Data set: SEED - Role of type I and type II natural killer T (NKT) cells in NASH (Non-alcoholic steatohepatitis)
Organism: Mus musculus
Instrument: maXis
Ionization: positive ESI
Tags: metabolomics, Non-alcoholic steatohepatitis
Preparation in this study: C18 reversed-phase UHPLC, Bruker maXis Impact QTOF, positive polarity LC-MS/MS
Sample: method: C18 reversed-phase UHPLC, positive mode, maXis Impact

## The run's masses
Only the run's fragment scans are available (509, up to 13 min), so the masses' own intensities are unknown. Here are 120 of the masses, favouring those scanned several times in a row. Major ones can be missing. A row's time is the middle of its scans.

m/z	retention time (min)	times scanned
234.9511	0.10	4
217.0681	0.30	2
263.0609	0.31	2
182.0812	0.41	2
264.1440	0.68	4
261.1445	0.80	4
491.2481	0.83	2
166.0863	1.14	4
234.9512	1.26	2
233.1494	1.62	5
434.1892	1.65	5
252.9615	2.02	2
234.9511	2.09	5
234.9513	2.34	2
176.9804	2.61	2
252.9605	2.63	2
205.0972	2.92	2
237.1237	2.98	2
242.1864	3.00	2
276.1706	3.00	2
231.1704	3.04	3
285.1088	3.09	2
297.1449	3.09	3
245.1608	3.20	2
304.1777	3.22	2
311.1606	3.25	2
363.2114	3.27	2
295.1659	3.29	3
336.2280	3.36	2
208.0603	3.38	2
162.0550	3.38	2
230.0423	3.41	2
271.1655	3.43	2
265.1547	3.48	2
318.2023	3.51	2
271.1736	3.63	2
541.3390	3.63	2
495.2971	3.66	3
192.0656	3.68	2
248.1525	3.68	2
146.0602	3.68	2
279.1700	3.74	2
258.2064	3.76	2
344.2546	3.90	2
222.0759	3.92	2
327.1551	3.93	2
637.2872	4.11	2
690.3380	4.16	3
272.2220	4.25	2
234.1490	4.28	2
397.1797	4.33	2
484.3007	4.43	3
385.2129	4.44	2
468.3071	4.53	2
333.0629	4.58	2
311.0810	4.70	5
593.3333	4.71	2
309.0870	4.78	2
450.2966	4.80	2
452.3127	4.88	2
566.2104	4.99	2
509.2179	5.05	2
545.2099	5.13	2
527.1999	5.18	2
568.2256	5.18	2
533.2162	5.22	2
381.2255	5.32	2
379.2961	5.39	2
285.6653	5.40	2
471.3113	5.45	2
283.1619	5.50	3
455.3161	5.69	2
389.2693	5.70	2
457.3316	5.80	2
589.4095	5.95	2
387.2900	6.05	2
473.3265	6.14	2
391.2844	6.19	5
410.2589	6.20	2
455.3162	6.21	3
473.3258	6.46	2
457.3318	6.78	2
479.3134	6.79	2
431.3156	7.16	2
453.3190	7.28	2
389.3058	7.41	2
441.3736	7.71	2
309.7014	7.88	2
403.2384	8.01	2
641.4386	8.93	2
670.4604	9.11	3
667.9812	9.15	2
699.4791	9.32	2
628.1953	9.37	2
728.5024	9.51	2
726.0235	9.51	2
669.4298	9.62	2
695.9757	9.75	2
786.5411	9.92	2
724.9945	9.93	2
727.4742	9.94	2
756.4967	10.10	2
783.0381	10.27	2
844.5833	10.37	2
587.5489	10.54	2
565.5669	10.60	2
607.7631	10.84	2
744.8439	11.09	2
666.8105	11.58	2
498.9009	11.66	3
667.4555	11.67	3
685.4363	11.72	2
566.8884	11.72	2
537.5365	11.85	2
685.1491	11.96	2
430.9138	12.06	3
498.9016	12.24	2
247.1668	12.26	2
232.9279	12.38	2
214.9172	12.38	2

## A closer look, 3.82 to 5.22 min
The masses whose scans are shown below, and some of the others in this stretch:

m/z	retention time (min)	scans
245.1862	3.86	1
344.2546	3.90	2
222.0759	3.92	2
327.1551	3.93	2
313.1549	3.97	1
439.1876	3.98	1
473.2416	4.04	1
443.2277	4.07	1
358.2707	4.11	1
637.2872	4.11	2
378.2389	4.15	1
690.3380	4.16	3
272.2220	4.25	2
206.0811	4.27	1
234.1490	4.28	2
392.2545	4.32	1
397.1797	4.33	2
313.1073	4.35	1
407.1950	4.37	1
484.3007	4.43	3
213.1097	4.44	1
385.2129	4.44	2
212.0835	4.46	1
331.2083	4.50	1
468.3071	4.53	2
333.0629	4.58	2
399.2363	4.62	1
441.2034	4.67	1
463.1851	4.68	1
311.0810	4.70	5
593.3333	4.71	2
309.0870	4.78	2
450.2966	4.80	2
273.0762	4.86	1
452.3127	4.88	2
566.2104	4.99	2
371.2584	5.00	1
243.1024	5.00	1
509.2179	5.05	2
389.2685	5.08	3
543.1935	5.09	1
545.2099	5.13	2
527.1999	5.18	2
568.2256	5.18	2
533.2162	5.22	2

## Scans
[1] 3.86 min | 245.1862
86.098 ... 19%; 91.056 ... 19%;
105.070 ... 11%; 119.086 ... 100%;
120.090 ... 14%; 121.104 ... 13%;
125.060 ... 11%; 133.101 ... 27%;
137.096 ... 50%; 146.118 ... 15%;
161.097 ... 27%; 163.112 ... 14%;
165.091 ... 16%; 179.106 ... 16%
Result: Small ions: 146.118 C7H16NO2+. Ranked ion formulas (unconfirmed): C12H25N2O3+, score 0.37.

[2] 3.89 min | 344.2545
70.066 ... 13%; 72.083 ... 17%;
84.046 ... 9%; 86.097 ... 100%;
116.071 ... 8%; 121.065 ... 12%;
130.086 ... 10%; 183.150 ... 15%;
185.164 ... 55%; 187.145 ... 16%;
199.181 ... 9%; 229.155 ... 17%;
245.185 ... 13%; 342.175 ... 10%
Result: Ion formula probably C17H34N3O4+.
Possible structures for C17H33N3O4 [M+H]+ (probability): 0.07 Leu-Val-Ile, CCC(C)C(NC(=O)C(NC(=O)C(N)CC(C)C)C(C)C)C(=O)O; 0.05 Ile-Val-Leu, CCC(C)C(N)C(=O)NC(C(=O)NC(CC(C)C)C(=O)O)C(C)C; 0.04 Leu-Ile-Val, CCC(C)C(NC(=O)C(N)CC(C)C)C(=O)NC(C(=O)O)C(C)C; 0.03 Ile-Val-Ile, CCC(C)C(N)C(=O)NC(C(=O)NC(C(=O)O)C(C)CC)C(C)C; 0.81 other
Fragment ions: 229.155 C11H21N2O3+ (loss of C6H13NO); 199.181 C11H23N2O+ (loss of C6H11NO3); 187.145 C9H19N2O2+ (loss of C8H15NO2); 183.150 C10H19N2O+ (loss of C7H15NO3); 130.086 C6H12NO2+; 121.065 C8H9O+; 116.071 C5H10NO2+; 86.097 C5H12N+; 70.066 C4H8N+

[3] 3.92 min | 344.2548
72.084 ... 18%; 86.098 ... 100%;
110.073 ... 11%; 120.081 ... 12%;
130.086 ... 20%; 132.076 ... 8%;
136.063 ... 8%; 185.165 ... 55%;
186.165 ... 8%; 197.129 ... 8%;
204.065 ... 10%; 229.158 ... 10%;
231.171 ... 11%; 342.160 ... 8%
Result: Ion formula C17H34N3O4+; adduct and structure open. A better scan would help confirm this.

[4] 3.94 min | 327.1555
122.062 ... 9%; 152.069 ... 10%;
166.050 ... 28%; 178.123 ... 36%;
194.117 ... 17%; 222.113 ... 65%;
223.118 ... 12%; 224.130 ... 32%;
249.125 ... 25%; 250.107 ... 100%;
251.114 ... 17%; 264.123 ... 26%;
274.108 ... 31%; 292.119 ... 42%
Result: C15H23N2O6+; most likely C15H22N2O6 as [M+H]+. No structure assigned.
Fragment ions: 292.119 C15H18NO5+ (loss of H2O + NH3); 274.108 C15H16NO4+ (loss of 2 H2O + NH3); 264.123 C14H18NO4+ (loss of CH5NO2); 250.107 C13H16NO4+ (loss of C2H7NO2); 222.113 C12H16NO3+ (loss of C3H7NO3); 194.117 C11H16NO2+ (loss of C4H7NO4); 178.123 C11H16NO+ (loss of C4H7NO5); 166.050 C8H8NO3+ (loss of C7H15NO3)

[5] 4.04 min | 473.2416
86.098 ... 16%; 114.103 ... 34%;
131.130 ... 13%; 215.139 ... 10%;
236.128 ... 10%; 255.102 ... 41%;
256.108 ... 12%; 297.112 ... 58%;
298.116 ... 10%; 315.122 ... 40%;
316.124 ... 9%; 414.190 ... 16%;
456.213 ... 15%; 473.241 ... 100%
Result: Ion formula probably C24H33N4O6+.
Fragment ions: 473.241 precursor; 456.213 C24H30N3O6+ (loss of NH3); 414.190 C21H26N4O5+•; 297.112 C18H17O4+ (loss of C6H16N4O2); 255.102 C16H15O3+; 236.128 C13H18NO3+; 215.139 C10H19N2O3+; 114.103 C5H12N3+

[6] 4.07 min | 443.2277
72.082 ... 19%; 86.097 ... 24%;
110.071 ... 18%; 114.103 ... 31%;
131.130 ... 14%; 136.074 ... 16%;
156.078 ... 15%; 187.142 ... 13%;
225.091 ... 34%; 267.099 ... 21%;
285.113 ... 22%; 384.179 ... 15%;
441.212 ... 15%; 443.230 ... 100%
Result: Small ions: 131.130 C5H15N4+, 114.103 C5H12N3+, 110.071 C5H8N3+, 86.097 C5H12N+.

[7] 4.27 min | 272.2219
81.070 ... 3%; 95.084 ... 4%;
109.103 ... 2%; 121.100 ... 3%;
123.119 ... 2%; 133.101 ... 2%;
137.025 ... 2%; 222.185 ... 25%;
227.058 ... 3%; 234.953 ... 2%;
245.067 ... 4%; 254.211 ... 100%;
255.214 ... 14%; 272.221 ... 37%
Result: Tentatively COC(=O)CCCCCCCC1CCC(O)C(C)N1 (C15H29NO3, [M+H]+).
Possible structures for C15H29NO3 [M+H]+ (probability): 0.53 COC(=O)CCCCCCCC1CCC(O)C(C)N1; 0.47 other
Fragment ions: 272.221 precursor; 254.211 C15H28NO2+ (loss of H2O); 222.185 C14H24NO+

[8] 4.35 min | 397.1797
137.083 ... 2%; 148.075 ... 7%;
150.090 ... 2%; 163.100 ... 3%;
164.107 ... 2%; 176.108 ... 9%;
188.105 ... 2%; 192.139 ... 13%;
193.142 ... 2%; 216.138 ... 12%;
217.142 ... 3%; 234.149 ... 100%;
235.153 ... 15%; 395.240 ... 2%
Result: Ion formula probably C19H29N2O5S+.
Fragment ions: 234.149 C14H20NO2+ (loss of C5H9NO3S); 216.138 C14H18NO+ (loss of C5H11NO4S); 192.139 C12H18NO+; 176.108 C11H14NO+; 148.075 C9H10NO+

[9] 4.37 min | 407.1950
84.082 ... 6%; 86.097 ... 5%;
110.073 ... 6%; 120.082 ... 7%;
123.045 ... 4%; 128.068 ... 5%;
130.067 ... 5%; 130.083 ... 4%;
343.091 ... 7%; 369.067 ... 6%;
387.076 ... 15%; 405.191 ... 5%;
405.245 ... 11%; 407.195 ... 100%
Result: Ion formula C22H28N2NaO4+; adduct and structure open. This ion alone may not settle the call.

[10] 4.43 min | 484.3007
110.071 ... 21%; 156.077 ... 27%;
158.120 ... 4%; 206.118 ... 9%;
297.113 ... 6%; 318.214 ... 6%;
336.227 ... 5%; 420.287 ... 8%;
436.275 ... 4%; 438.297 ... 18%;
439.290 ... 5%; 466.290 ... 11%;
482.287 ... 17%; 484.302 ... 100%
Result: Neutral losses: H2O to 466.290. Small ions: 156.077 C6H10N3O2+, 110.071 C5H8N3+. Ranked ion formulas (unconfirmed): C24H42N3O7+, score 0.25.

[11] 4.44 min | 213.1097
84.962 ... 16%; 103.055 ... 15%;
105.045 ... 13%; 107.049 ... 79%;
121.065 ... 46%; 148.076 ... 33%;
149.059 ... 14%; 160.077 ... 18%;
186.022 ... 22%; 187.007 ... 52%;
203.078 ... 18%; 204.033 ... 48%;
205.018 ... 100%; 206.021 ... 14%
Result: Small ions: 105.045 C6H5N2+.

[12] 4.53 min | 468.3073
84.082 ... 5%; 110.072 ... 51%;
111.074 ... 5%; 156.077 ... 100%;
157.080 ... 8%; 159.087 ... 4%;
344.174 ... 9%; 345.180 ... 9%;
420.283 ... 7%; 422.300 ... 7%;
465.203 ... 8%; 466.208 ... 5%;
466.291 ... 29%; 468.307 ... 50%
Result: Small ions: 156.077 C6H10N3O2+, 110.072 C5H8N3+. Ranked ion formulas (unconfirmed): C24H42N3O6+, score 0.26.

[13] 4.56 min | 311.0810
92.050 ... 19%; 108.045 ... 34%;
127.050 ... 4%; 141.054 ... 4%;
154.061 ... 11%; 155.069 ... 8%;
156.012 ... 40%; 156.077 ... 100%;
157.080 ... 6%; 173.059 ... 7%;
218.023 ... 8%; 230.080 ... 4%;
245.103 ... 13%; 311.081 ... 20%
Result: [M+H]+ of C12H14N4O4S, probably Sulfadimethoxine, COc1cc(NS(=O)(=O)c2ccc(N)cc2)nc(OC)n1.
Possible structures for C12H14N4O4S [M+H]+ (probability): 0.79 Sulfadimethoxine, COc1cc(NS(=O)(=O)c2ccc(N)cc2)nc(OC)n1; 0.09 sulphamoprine, COc1cc(OC)nc(NS(=O)(=O)c2ccc(N)cc2)n1; 0.05 Sulfadoxine, COc1ncnc(NS(=O)(=O)c2ccc(N)cc2)c1OC; 0.07 other
Fragment ions: 311.081 precursor; 245.103 C12H13N4O2+ (loss of H2O2S); 218.023 C6H8N3O4S+ (*S(=O)(=O)Nc1cc(OC)nc(OC)n1); 156.077 C6H10N3O2+ (*Nc1cc(OC)nc(OC)n1); 156.012 C6H6NO2S+ (*S(=O)(=O)c1ccc(N)cc1); 154.061 C6H8N3O2+ (*Nc1cc(OC)nc(OC)n1); 108.045 C6H6NO+; 92.050 C6H6N+ (*c1ccc(N)cc1)

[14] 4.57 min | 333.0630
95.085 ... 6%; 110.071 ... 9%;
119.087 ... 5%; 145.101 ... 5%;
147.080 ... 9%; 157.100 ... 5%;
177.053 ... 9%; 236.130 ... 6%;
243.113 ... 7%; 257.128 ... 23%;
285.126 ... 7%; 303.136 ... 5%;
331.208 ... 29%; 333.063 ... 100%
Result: Ion formula C12H14N4NaO4S+; adduct and structure open. This ion alone may not settle the call.

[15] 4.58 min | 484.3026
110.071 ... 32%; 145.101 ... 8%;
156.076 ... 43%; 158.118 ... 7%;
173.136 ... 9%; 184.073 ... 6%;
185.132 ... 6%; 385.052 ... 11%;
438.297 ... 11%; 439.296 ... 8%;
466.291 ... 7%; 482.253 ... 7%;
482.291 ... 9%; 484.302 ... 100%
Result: Neutral losses: CH2O2 to 438.297. Small ions: 158.118 C8H16NO2+, 145.101 C11H13+, 110.071 C5H8N3+.

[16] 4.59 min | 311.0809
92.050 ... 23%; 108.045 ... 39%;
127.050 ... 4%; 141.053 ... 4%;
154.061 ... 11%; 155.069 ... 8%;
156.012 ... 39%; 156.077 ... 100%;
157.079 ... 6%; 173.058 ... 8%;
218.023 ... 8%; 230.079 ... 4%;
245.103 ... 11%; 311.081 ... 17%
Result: [M+H]+ of C12H14N4O4S, probably Sulfadimethoxine, COc1cc(NS(=O)(=O)c2ccc(N)cc2)nc(OC)n1.
Possible structures for C12H14N4O4S [M+H]+ (probability): 0.79 Sulfadimethoxine, COc1cc(NS(=O)(=O)c2ccc(N)cc2)nc(OC)n1; 0.09 sulphamoprine, COc1cc(OC)nc(NS(=O)(=O)c2ccc(N)cc2)n1; 0.05 Sulfadoxine, COc1ncnc(NS(=O)(=O)c2ccc(N)cc2)c1OC; 0.07 other
Fragment ions: 311.081 precursor; 245.103 C12H13N4O2+ (loss of H2O2S); 218.023 C6H8N3O4S+ (*S(=O)(=O)Nc1cc(OC)nc(OC)n1); 156.077 C6H10N3O2+ (*Nc1cc(OC)nc(OC)n1); 156.012 C6H6NO2S+ (*S(=O)(=O)c1ccc(N)cc1); 154.061 C6H8N3O2+ (*Nc1cc(OC)nc(OC)n1); 127.050 C5H7N2O2+ (loss of C7H8N2O2S); 108.045 C6H6NO+; 92.050 C6H6N+ (*c1ccc(N)cc1)

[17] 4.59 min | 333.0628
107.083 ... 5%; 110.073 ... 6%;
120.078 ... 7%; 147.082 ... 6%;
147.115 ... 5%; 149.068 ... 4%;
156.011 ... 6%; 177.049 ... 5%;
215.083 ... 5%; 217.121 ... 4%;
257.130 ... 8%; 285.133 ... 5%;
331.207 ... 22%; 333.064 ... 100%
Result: Ion formula C12H14N4NaO4S+; adduct and structure open. This ion alone may not settle the call.

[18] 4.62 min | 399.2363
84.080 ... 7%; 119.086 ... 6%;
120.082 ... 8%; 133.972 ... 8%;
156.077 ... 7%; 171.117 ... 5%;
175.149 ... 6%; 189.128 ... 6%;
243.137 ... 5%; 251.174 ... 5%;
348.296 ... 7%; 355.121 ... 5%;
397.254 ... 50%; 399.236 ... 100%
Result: Small ions: 171.117 C13H15+, 156.077 C6H10N3O2+, 119.086 C9H11+.

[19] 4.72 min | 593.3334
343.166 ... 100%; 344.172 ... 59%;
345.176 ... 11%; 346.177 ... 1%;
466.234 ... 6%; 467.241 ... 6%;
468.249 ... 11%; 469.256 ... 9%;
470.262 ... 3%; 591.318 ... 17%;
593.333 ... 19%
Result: C33H45N4O6+; most likely C33H44N4O6 as [M+H]+. No structure assigned. Likely class: Tetrapyrroles and derivatives.
Possible structures for C33H44N4O6 [M+H]+ (probability): 0.12 CCC1=C(C)C(=O)NC1CC1=NC(=Cc2[nH]c(CC3NC(=O)C(CC)C3C)c(C)c2CCC(=O)O)C(CCC(=O)O)=C1C (in silico); 0.04 CCC=C(C)C(Cc1[nH]c(C=C2N=C(CC3NC(=O)C(C)=C3CC)C(C)=C2CCC(=O)O)c(CCC(=O)O)c1C)NC=O; 0.84 other
Fragment ions: 593.333 precursor; 468.249 C26H34N3O5+ (loss of C7H11NO); 466.234 C26H32N3O5+ (loss of C7H13NO); 343.166 C19H23N2O4+

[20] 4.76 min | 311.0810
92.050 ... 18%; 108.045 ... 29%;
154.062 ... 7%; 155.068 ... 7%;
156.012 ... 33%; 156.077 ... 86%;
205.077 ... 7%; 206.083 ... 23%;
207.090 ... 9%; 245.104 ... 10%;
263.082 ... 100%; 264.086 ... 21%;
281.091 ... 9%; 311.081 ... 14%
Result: Ion formula C12H15N4O4S+; adduct and structure open.
Fragment ions: 311.081 precursor; 245.104 C12H13N4O2+ (loss of H2O2S); 156.077 C6H10N3O2+ (loss of C6H5NO2S); 156.012 C6H6NO2S+ (loss of C6H9N3O2); 154.062 C6H8N3O2+ (loss of C6H7NO2S); 108.045 C6H6NO+; 92.050 C6H6N+

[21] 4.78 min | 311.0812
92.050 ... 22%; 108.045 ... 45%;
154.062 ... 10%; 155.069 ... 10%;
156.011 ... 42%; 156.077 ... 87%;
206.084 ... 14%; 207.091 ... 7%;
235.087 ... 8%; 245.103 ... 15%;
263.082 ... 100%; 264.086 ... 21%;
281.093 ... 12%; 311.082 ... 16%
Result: Ion formula C12H15N4O4S+; adduct and structure open. Likely class: Benzene and substituted derivatives.
Fragment ions: 311.082 precursor; 245.103 C12H13N4O2+ (loss of H2O2S); 156.077 C6H10N3O2+ (loss of C6H5NO2S); 156.011 C6H6NO2S+ (loss of C6H9N3O2); 155.069 C6H9N3O2+•; 108.045 C6H6NO+; 92.050 C6H6N+

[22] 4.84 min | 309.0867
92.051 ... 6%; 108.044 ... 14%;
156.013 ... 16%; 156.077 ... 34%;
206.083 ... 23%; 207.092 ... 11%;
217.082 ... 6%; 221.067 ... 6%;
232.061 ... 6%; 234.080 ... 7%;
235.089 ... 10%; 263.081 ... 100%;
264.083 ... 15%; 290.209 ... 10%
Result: Neutral losses: CH2O2 to 263.081. Small ions: 156.077 C6H10N3O2+.

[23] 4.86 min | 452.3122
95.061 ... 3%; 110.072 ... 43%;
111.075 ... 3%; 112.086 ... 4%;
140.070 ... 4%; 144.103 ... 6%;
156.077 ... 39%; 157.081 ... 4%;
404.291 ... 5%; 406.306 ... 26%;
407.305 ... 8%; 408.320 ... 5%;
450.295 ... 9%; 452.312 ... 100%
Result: C24H42N3O5+; most likely C24H41N3O5 as [M+H]+. No structure assigned.
Possible structures for C24H41N3O5 [M+H]+ (probability): 0.12 O=C(O)CCCCCCCCCCCCCCCCC(=O)NC(Cc1cnc[nH]1)C(=O)O (in silico); 0.04 O=C(CCCCCCCC1OC1CCCCCCCCO)NC(Cc1cnc[nH]1)C(=O)O (in silico); 0.84 other
Fragment ions: 452.312 precursor; 406.306 C23H40N3O3+ (loss of CH2O2); 404.291 C23H38N3O3+ (loss of CH4O2); 156.077 C6H10N3O2+; 144.103 C7H14NO2+; 140.070 C7H10NO2+; 112.086 C5H10N3+; 110.072 C5H8N3+; 95.061 C5H7N2+

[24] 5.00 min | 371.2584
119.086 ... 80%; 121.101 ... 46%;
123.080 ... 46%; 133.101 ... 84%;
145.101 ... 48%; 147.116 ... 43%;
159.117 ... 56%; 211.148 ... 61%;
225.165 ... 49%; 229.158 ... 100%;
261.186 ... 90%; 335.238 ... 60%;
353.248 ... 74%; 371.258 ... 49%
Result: Ion formula C24H35O3+; adduct and structure open.
Fragment ions: 371.258 precursor; 353.248 C24H33O2+ (loss of H2O); 335.238 C24H31O+ (loss of 2 H2O); 261.186 C17H25O2+ (loss of C7H10O); 211.148 C16H19+ (loss of C8H16O3); 159.117 C12H15+; 145.101 C11H13+; 133.101 C10H13+; 123.080 C8H11O+; 121.101 C9H13+; 119.086 C9H11+

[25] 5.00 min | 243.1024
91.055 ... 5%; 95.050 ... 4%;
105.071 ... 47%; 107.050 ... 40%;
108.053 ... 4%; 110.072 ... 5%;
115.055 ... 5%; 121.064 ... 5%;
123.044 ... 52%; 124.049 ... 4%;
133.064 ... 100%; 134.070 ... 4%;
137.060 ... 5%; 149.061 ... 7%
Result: Neutral formula C15H14O3 ([M+H]+); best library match Equol, SMILES Oc1ccc(C2COc3cc(O)ccc3C2)cc1.
Fragment ions: 149.061 C9H9O2+ (*C1COc2cc(O)ccc2C1); 133.064 C9H9O+ (loss of C6H6O2); 123.044 C7H7O2+ (loss of C8H8O); 107.050 C7H7O+ hydroxybenzyl; 105.071 C8H9+ (loss of C7H6O3); 95.050 C6H7O+ (*c1ccc(O)cc1)

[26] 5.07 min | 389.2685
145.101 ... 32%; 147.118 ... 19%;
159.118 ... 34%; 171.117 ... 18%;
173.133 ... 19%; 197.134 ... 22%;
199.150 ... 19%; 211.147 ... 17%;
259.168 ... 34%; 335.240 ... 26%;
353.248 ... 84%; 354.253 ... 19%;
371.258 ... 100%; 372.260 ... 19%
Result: C24H37O4+; most likely C24H40O6 as [M+H-2H2O]+. No structure assigned.
Possible structures (probability): 0.11 3beta,7alpha,12alpha-Trihydroxychol-5-en-24-oic Acid, CC(CCC(=O)O)C1CCC2C3C(O)C=C4CC(O)CCC4(C)C3CC(O)C12C as [M+H-H2O]+; 0.05 CC(CCC(=O)O)C1CCC2C3C(O)C(O)C4CC(O)CCC4(C)C3CC(O)C12C as [M+H-2H2O]+; 0.04 CC(CCC(=O)O)C1CCC2C3C(=O)C(O)C4CC(O)CCC4(C)C3CCC12C as [M+H-H2O]+; 0.80 other
Fragment ions: 371.258 C24H35O3+ (loss of H2O); 353.248 C24H33O2+ (loss of 2 H2O); 197.134 C15H17+ (loss of C9H20O4); 173.133 C13H17+; 171.117 C13H15+; 159.118 C12H15+; 147.118 C11H15+; 145.101 C11H13+

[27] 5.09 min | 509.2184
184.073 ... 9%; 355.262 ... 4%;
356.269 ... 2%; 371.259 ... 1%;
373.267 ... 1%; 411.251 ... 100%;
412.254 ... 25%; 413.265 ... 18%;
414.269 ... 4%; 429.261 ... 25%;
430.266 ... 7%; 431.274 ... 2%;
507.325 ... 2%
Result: C24H38NaO8S+; most likely C24H38O8S as [M+Na]+. No structure assigned.
Possible structures for C24H38O8S [M+Na]+ (probability): 0.13 CC(CCC(=O)O)C1CCC2C3C(O)CC4CC(OS(=O)(=O)O)CCC4(C)C3CC(=O)C12C (in silico); 0.13 CC(CCC(=O)O)C1CCC2C3C(OS(=O)(=O)O)CC4CC(=O)CCC4(C)C3CC(O)C12C; 0.03 CC(CCC(=O)O)C1CCC2C3C(=O)CC4CC(O)CCC4(C)C3CC(OS(=O)(=O)O)C12C (in silico); 0.71 other
Fragment ions: 429.261 C24H38NaO5+ (loss of SO3); 411.251 C24H36NaO4+ (loss of H2O4S)

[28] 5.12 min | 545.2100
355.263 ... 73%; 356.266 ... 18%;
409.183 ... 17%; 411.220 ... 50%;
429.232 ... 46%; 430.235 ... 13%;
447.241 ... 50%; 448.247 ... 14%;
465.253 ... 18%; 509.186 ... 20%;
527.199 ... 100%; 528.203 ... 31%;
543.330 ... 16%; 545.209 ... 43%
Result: Neutral losses: H2O to 527.199, SO3 to 465.253. Ranked ion formulas (unconfirmed): C23H37N4O7S2+, score 0.09.

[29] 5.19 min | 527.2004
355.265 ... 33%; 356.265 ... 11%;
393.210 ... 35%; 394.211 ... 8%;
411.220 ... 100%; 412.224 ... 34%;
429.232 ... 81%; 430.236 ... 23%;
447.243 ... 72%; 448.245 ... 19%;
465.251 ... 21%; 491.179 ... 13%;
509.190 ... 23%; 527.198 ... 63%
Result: Neutral losses: H2O to 509.190, 2 H2O to 491.179, SO3 to 447.243.

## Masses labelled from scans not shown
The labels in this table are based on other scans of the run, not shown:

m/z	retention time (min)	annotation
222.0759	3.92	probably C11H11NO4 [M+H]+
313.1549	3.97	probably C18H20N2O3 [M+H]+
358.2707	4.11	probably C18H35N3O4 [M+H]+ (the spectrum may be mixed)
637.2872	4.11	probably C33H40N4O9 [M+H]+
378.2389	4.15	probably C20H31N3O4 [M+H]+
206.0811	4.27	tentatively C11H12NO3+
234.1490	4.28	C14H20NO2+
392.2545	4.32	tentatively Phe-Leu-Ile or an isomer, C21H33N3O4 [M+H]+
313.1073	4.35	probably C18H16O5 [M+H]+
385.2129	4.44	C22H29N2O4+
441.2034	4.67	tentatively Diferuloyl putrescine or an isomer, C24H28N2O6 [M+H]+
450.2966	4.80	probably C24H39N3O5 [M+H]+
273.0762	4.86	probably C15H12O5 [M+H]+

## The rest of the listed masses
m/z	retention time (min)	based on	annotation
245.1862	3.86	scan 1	no label
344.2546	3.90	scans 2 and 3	tentatively C17H34N3O4+
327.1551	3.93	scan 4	probably C15H22N2O6 [M+H]+
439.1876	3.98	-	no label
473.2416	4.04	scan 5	tentatively C24H33N4O6+
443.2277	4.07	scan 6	no label
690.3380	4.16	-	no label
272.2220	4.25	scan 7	tentatively COC(=O)CCCCCCCC1CCC(O)C(C)N1, C15H29NO3 [M+H]+
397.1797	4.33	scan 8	tentatively C19H29N2O5S+
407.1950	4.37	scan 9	probably C22H28N2NaO4+
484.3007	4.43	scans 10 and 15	no label
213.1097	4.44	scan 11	no label
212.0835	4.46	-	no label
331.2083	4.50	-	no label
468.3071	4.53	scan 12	no label
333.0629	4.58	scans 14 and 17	probably C12H14N4NaO4S+
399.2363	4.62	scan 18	no label
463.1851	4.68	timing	probably [M+Na]+ of the molecule that gives 441.2034 (tentatively Diferuloyl putrescine or an isomer)
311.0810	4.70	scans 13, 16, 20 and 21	likely Sulfadimethoxine, C12H14N4O4S [M+H]+, often an added standard
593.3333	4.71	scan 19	probably C33H44N4O6 [M+H]+
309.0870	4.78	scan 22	no label
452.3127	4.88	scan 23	probably C24H41N3O5 [M+H]+
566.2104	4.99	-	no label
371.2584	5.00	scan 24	C24H35O3+
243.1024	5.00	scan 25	putatively Equol, C15H14O3 [M+H]+
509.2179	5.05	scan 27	probably C24H38O8S [M+Na]+
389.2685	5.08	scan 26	probably C24H40O6 [M+H-2H2O]+
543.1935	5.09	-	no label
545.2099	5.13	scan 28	no label
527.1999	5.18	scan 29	no label
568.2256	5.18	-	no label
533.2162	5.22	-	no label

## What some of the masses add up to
- At 4.67 min, 2 masses probably come from one molecule, tentatively Diferuloyl putrescine or an isomer (C24H28N2O6): 441.2034 [M+H]+ and 463.1851 [M+Na]+.